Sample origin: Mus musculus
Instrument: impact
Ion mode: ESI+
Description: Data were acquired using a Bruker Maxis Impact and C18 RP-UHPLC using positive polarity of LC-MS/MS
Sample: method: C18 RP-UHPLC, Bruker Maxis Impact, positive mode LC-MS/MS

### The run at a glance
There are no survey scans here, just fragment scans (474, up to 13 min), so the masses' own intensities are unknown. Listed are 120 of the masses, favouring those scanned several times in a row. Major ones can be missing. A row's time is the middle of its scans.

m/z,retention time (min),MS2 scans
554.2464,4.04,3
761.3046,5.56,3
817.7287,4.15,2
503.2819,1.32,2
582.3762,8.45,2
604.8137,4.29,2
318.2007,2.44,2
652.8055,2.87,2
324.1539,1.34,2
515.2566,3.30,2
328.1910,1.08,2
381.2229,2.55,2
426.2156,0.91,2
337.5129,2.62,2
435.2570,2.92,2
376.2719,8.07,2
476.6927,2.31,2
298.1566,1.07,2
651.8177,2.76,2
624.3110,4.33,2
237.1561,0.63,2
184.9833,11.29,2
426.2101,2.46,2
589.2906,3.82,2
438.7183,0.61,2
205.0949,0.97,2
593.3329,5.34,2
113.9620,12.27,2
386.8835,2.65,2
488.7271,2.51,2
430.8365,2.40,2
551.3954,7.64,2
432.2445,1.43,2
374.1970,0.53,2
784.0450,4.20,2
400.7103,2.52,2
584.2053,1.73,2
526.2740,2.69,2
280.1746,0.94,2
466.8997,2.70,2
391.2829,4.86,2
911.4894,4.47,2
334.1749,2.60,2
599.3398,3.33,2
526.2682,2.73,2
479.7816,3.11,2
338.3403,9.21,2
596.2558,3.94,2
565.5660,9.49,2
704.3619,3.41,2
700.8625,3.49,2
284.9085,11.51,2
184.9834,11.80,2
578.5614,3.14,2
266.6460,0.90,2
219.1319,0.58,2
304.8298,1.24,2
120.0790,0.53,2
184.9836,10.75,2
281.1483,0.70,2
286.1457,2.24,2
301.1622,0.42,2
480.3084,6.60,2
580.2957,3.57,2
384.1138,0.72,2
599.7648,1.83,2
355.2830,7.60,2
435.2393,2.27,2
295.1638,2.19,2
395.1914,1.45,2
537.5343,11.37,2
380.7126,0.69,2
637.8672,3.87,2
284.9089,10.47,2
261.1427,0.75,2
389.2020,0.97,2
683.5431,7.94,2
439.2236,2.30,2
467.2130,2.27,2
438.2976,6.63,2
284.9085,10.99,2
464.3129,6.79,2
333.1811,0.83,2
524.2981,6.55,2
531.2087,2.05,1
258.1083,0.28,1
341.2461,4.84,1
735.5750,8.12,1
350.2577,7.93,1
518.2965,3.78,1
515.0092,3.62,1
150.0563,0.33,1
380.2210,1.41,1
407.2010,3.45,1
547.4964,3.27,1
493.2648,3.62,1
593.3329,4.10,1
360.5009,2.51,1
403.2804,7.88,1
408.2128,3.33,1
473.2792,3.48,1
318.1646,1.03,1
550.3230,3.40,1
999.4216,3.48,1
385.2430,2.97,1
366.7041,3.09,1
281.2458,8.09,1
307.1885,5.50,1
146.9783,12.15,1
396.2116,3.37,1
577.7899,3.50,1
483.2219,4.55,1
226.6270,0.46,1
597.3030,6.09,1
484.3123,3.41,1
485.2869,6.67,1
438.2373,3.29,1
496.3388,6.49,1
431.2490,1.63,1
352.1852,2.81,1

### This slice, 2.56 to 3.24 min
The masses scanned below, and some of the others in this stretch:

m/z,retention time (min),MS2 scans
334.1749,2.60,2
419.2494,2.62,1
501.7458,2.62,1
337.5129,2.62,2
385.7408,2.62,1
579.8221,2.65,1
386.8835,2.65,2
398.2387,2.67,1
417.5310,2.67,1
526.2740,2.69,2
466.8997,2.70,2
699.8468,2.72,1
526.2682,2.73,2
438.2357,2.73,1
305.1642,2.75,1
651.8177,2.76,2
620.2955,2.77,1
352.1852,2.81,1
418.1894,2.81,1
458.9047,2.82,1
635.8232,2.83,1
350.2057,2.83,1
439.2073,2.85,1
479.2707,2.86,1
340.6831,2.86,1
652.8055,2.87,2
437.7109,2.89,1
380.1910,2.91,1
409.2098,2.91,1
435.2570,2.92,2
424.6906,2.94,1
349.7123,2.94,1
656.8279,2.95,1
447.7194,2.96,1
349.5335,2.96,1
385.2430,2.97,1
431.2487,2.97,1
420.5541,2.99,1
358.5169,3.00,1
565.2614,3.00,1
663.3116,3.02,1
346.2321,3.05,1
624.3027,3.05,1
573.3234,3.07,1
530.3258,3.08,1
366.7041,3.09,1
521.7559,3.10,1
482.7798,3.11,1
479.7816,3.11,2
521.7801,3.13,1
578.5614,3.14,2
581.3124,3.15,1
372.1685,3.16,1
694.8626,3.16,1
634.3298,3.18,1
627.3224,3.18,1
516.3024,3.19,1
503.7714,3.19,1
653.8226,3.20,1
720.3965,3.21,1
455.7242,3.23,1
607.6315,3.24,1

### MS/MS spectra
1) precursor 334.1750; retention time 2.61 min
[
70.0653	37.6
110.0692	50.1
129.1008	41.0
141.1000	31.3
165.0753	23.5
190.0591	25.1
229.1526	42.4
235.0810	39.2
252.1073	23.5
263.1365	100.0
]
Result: Tentatively Ala-Pro-Phe, CC(N)C(=O)N1CCCC1C(=O)NC(Cc1ccccc1)C(=O)O or a related isomer (C17H23N3O4, [M+H]+). (p = 0.51).
Peak assignments:
- 263.1365: C14H19N2O3+ (loss of C3H5NO)
- 229.1526: C11H21N2O3+ (loss of C6H3NO)
- 190.0591: C9H8N3O2+ (loss of C8H16O2)
- 141.1000: C7H13N2O+ (loss of C10H11NO3)
- 110.0692: C5H8N3+
- 70.0653: C4H8N+

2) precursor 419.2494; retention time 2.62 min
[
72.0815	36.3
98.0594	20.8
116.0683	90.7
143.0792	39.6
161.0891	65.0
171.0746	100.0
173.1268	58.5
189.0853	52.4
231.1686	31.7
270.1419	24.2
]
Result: Tentatively CC(C)CC(NC(=O)C(NC(=O)C(NC(=O)C(N)CO)C(C)O)C(C)C)C(=O)O or a related isomer (C18H34N4O7, [M+H]+). (p = 0.51).
Chance of each structure for C18H34N4O7 [M+H]+:
- CC(C)CC(NC(=O)C(NC(=O)C(NC(=O)C(N)CO)C(C)O)C(C)C)C(=O)O, p=0.22
- CCC(C)C(NC(=O)C(NC(=O)C(NC(=O)C(N)CO)C(C)O)C(C)C)C(=O)O (in silico), p=0.04
- none of these, p=0.74
Peak assignments:
- 270.1419: C12H20N3O4+ (loss of C6H15NO3)
- 231.1686: C11H23N2O3+ (loss of C7H12N2O4)
- 189.0853: C7H13N2O4+
- 173.1268: C8H17N2O2+
- 171.0746: C7H11N2O3+
- 161.0891: C6H13N2O3+
- 143.0792: C6H11N2O2+
- 98.0594: C5H8NO+

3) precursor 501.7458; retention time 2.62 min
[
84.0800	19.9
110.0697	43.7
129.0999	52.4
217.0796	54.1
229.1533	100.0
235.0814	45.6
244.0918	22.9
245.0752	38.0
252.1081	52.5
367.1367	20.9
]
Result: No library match. Formula: undetermined. Small ions: 84.0800 C5H10N+. Commonly read as 84.0800 (lysine or pipecolate immonium), though other structures fit.

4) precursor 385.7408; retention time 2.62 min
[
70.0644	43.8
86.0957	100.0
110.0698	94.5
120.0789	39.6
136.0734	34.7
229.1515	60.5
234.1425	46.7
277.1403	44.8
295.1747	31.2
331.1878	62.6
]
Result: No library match. Formula: undetermined. Small ions: 86.0957 C5H12N+, 70.0644 C4H8N+. Commonly read as 86.0957 (leucine or isoleucine immonium), 70.0644 (proline immonium), though other structures fit.

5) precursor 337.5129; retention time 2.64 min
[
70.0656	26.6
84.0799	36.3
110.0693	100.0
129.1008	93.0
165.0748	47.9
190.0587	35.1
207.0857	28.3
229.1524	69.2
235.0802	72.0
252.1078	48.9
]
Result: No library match. Formula: undetermined. Small ions: 84.0799 C5H10N+, 70.0656 C4H8N+. Commonly read as 84.0799 (lysine or pipecolate immonium), 70.0656 (proline immonium), though other structures fit.

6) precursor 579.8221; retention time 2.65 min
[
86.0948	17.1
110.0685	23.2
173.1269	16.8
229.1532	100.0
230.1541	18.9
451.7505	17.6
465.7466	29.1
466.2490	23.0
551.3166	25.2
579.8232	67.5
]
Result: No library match. Formula: undetermined. Small ions: 86.0948 C5H12N+. Commonly read as 86.0948 (leucine or isoleucine immonium), though other structures fit.

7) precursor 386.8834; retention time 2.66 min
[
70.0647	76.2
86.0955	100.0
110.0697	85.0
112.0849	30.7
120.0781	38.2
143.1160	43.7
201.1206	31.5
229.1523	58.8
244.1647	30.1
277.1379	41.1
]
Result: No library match. Formula: undetermined. Small ions: 86.0955 C5H12N+, 70.0647 C4H8N+. Commonly read as 86.0955 (leucine or isoleucine immonium), 70.0647 (proline immonium), though other structures fit.

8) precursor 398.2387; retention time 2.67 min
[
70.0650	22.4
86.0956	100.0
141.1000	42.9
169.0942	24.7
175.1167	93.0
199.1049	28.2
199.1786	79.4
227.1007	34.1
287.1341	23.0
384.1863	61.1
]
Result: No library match. Formula: undetermined. Small ions: 86.0956 C5H12N+, 70.0650 C4H8N+. Commonly read as 86.0956 (leucine or isoleucine immonium), 70.0650 (proline immonium), though other structures fit.

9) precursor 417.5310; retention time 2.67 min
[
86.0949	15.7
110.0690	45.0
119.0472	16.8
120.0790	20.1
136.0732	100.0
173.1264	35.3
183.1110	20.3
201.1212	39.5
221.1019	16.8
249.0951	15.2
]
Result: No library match. Formula: undetermined. Small ions: 86.0949 C5H12N+.

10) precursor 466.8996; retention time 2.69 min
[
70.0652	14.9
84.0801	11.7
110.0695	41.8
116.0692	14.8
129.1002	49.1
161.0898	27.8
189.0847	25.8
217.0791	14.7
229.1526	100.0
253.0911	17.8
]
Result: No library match. Formula: undetermined. Small ions: 161.0898 C6H13N2O3+, 116.0692 C5H10NO2+, 84.0801 C5H10N+, 70.0652 C4H8N+.

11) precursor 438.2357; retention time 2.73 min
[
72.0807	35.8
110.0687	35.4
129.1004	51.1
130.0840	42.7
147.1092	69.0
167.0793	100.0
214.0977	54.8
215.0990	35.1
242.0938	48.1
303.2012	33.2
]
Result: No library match. Formula: undetermined. Small ions: 72.0807 C4H10N+.

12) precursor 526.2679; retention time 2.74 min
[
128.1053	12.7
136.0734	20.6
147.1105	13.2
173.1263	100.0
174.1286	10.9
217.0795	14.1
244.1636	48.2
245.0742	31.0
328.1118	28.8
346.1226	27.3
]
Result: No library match. Formula: undetermined. Small ions: 147.1105 C6H15N2O2+.

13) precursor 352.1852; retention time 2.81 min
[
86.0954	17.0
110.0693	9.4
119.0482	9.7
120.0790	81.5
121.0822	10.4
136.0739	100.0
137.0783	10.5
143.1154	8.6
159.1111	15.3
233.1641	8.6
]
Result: Ion C17H26N3O5+, likely [M+H]+ of C17H25N3O5; structure open. (p = 0.98).
Peak assignments:
- 233.1641: C14H21N2O+ (loss of C3H5NO4)
- 159.1111: C7H15N2O2+ (loss of C10H11NO3)
- 143.1154: C7H15N2O+
- 136.0739: C8H10NO+
- 119.0482: C8H7O+
- 110.0693: C5H8N3+
- 86.0954: C5H12N+

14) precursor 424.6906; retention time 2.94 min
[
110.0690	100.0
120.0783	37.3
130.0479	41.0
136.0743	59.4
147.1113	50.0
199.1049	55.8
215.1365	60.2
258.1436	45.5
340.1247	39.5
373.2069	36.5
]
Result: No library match. Formula: undetermined.

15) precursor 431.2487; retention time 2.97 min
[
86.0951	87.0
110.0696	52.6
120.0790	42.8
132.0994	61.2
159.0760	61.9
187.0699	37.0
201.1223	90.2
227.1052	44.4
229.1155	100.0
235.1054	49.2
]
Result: Ion C19H35N4O7+, likely [M+H]+ of C19H34N4O7; structure open. A better scan would help confirm this. (p = 0.92).
Peak assignments:
- 235.1054: C12H15N2O3+
- 229.1155: C10H17N2O4+
- 227.1052: C15H15O2+
- 201.1223: C9H17N2O3+
- 187.0699: C7H11N2O4+
- 159.0760: C6H11N2O3+
- 110.0696: C5H8N3+
- 86.0951: C5H12N+

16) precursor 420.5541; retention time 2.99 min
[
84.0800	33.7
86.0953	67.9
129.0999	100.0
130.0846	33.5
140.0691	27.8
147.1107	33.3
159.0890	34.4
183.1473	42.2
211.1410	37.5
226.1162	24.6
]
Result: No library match. Formula: undetermined. Small ions: 147.1107 C6H15N2O2+, 86.0953 C5H12N+, 84.0800 C5H10N+. Commonly read as 86.0953 (leucine or isoleucine immonium), 84.0800 (lysine or pipecolate immonium), though other structures fit.

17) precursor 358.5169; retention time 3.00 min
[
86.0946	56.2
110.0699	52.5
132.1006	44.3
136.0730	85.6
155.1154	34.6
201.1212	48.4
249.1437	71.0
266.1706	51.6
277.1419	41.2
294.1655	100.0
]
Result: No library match. Formula: undetermined. Small ions: 86.0946 C5H12N+. Commonly read as 86.0946 (leucine or isoleucine immonium), though other structures fit.

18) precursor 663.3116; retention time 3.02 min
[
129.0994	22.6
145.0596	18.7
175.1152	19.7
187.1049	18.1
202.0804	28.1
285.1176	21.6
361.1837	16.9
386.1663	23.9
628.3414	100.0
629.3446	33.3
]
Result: Tentative composition C31H47N6O8S+. This spectrum alone may not be enough to confirm it. (p = 0.68).
Peak assignments:
- 202.0804: C7H12N3O4+
- 187.1049: C8H15N2O3+
- 145.0596: C5H9N2O3+

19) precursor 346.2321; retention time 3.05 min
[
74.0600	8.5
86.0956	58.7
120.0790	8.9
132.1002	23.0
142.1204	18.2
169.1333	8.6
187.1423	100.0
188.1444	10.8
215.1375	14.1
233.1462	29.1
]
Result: Tentatively Thr-Leu-Ile, CCC(C)C(NC(=O)C(CC(C)C)NC(=O)C(N)C(C)O)C(=O)O or a related isomer (C16H31N3O5, [M+H]+). (p = 0.52). Class: Polypeptides.
Peak assignments:
- 233.1462: C10H21N2O4+ (loss of C6H11NO)
- 215.1375: C10H19N2O3+ (loss of C6H13NO2)
- 187.1423: C9H19N2O2+ (loss of C7H13NO3)
- 142.1204: C8H16NO+
- 132.1002: C6H14NO2+
- 86.0956: C5H12N+
- 74.0600: C3H8NO+

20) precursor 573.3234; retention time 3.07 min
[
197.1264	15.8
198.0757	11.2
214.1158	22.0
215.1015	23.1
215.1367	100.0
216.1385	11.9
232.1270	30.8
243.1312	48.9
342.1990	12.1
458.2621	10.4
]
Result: Ion C25H45N6O9+, likely [M+H]+ of C25H44N6O9; structure open. (p = 0.96).
Peak assignments:
- 342.1990: C16H28N3O5+
- 232.1270: C9H18N3O4+
- 215.1367: C10H19N2O3+
- 214.1158: C9H16N3O3+
- 197.1264: C10H17N2O2+

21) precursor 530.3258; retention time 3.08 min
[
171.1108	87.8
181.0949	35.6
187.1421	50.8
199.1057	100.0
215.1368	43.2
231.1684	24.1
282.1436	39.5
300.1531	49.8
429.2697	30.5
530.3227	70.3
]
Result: Tentative composition C23H44N7O7+. A better scan would help confirm this. (p = 0.70).
Peak assignments:
- 530.3227: C23H44N7O7+ precursor
- 429.2697: C20H37N4O6+ (loss of C3H7N3O)
- 300.1531: C13H22N3O5+
- 231.1684: C11H23N2O3+
- 215.1368: C10H19N2O3+
- 199.1057: C9H15N2O3+
- 187.1421: C9H19N2O2+
- 181.0949: C9H13N2O2+
- 171.1108: C8H15N2O2+

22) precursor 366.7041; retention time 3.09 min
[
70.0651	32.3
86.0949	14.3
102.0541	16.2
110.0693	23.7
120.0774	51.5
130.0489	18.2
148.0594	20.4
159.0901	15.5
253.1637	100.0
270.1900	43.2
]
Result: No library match. Formula: undetermined. Small ions: 130.0489 C5H8NO3+, 102.0541 C4H8NO2+, 86.0949 C5H12N+, 70.0651 C4H8N+. Commonly read as 70.0651 (proline immonium), though other structures fit.

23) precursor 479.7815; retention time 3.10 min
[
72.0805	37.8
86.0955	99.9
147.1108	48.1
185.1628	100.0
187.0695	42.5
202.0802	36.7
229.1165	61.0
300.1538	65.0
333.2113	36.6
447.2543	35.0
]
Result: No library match. Formula: undetermined. Small ions: 147.1108 C6H15N2O2+, 86.0955 C5H12N+, 72.0805 C4H10N+. Commonly read as 86.0955 (leucine or isoleucine immonium), though other structures fit.

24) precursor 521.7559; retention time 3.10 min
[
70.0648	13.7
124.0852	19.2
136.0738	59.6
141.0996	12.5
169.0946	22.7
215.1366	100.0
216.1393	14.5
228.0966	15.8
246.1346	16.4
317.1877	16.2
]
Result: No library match. Formula: undetermined. Small ions: 70.0648 C4H8N+.

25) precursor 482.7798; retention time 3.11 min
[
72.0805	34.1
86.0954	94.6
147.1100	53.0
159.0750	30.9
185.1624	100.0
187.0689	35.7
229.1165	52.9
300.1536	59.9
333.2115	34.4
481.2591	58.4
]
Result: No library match. Formula: undetermined. Small ions: 147.1100 C6H15N2O2+, 86.0954 C5H12N+, 72.0805 C4H10N+. Commonly read as 86.0954 (leucine or isoleucine immonium), though other structures fit.

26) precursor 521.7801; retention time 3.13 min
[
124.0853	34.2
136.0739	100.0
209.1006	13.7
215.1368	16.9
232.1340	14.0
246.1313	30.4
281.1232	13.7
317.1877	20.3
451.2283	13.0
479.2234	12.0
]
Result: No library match. Formula: undetermined.

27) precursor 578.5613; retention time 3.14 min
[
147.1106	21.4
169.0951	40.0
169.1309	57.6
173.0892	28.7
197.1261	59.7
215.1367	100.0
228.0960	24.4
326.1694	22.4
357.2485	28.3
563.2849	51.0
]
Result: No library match. Formula: undetermined. Small ions: 147.1106 C6H15N2O2+.

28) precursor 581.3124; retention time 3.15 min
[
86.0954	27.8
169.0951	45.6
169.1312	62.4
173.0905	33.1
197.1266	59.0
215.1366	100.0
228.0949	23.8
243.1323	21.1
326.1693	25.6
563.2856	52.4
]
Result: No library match. Formula: undetermined. Small ions: 86.0954 C5H12N+. Commonly read as 86.0954 (leucine or isoleucine immonium), though other structures fit.

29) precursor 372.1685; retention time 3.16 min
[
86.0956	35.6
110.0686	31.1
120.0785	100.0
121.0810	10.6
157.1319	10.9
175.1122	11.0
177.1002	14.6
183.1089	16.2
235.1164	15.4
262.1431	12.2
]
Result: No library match. Formula: undetermined. Small ions: 86.0956 C5H12N+. Commonly read as 86.0956 (leucine or isoleucine immonium), though other structures fit.

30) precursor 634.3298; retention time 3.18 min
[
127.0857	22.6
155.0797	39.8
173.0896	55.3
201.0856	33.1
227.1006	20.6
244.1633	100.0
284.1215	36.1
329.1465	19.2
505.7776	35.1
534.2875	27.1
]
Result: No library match. Formula: undetermined.

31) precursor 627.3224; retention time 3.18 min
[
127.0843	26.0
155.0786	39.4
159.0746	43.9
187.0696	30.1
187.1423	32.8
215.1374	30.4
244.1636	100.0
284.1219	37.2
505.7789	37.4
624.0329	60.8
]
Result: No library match. Formula: undetermined.

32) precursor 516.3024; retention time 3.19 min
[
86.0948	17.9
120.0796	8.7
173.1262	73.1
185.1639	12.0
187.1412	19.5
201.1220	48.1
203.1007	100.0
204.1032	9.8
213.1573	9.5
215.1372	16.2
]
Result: Ion C23H42N5O8+, likely [M+H]+ of C23H41N5O8; structure open. (p = 0.94).
Peak assignments:
- 215.1372: C10H19N2O3+
- 213.1573: C11H21N2O2+
- 203.1007: C8H15N2O4+
- 201.1220: C9H17N2O3+
- 187.1412: C9H19N2O2+
- 185.1639: C10H21N2O+
- 173.1262: C8H17N2O2+
- 86.0948: C5H12N+

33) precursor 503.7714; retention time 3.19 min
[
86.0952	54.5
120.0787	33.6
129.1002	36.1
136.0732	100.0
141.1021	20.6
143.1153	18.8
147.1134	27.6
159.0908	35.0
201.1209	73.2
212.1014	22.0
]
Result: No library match. Formula: undetermined. Small ions: 141.1021 C7H13N2O+, 86.0952 C5H12N+. Commonly read as 86.0952 (leucine or isoleucine immonium), though other structures fit.

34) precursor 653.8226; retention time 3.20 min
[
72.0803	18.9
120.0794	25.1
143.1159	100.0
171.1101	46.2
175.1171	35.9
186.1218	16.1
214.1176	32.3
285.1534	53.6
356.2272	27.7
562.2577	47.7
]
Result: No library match. Formula: undetermined. Small ions: 72.0803 C4H10N+.

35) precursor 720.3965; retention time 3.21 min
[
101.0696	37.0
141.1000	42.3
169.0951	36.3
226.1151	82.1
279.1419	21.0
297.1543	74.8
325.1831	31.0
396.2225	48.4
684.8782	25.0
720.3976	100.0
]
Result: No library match. Formula: undetermined. Small ions: 101.0696 C4H9N2O+.

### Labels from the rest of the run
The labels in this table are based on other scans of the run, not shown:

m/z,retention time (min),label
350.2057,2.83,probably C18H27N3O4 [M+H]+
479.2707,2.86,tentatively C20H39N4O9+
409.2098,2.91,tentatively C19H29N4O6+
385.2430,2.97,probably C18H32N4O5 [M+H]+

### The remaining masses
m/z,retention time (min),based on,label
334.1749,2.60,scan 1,"tentatively Ala-Pro-Phe or an isomer, C17H23N3O4 [M+H]+"
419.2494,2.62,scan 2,"tentatively CC(C)CC(NC(=O)C(NC(=O)C(NC(=O)C(N)CO)C(C)O)C(C)C)C(=O)O or an isomer, C18H34N4O7 [M+H]+"
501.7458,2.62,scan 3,unassigned
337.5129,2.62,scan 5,unassigned
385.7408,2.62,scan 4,unassigned
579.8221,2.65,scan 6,unassigned
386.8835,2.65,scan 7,unassigned
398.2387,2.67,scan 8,unassigned
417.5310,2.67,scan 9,unassigned
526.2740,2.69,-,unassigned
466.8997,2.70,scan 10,unassigned
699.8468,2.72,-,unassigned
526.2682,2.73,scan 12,unassigned
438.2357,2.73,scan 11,unassigned
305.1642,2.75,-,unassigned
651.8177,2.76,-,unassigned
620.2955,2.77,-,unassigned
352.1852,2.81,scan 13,probably C17H25N3O5 [M+H]+
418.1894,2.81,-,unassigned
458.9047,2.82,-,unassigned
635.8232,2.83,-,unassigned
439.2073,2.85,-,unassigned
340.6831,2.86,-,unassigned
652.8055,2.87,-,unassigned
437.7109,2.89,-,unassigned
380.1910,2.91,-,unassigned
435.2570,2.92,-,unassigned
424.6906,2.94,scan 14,unassigned
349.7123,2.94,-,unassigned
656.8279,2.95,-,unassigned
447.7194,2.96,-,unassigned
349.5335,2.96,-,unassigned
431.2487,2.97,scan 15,probably C19H34N4O7 [M+H]+
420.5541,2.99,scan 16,unassigned
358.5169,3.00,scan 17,unassigned
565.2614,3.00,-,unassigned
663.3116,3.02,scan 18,tentatively C31H47N6O8S+
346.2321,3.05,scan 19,"tentatively Thr-Leu-Ile or an isomer, C16H31N3O5 [M+H]+"
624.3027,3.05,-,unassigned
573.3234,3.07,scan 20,probably C25H44N6O9 [M+H]+
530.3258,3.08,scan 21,tentatively C23H44N7O7+
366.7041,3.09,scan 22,unassigned
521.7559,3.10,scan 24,unassigned
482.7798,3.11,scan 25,unassigned
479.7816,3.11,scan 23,unassigned
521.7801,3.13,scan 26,unassigned
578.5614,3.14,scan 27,unassigned
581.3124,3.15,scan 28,unassigned
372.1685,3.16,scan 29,unassigned
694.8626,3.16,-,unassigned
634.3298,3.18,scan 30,unassigned
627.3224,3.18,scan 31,unassigned
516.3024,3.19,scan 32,probably C23H41N5O8 [M+H]+
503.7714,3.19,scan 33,unassigned
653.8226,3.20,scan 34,unassigned
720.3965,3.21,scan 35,unassigned
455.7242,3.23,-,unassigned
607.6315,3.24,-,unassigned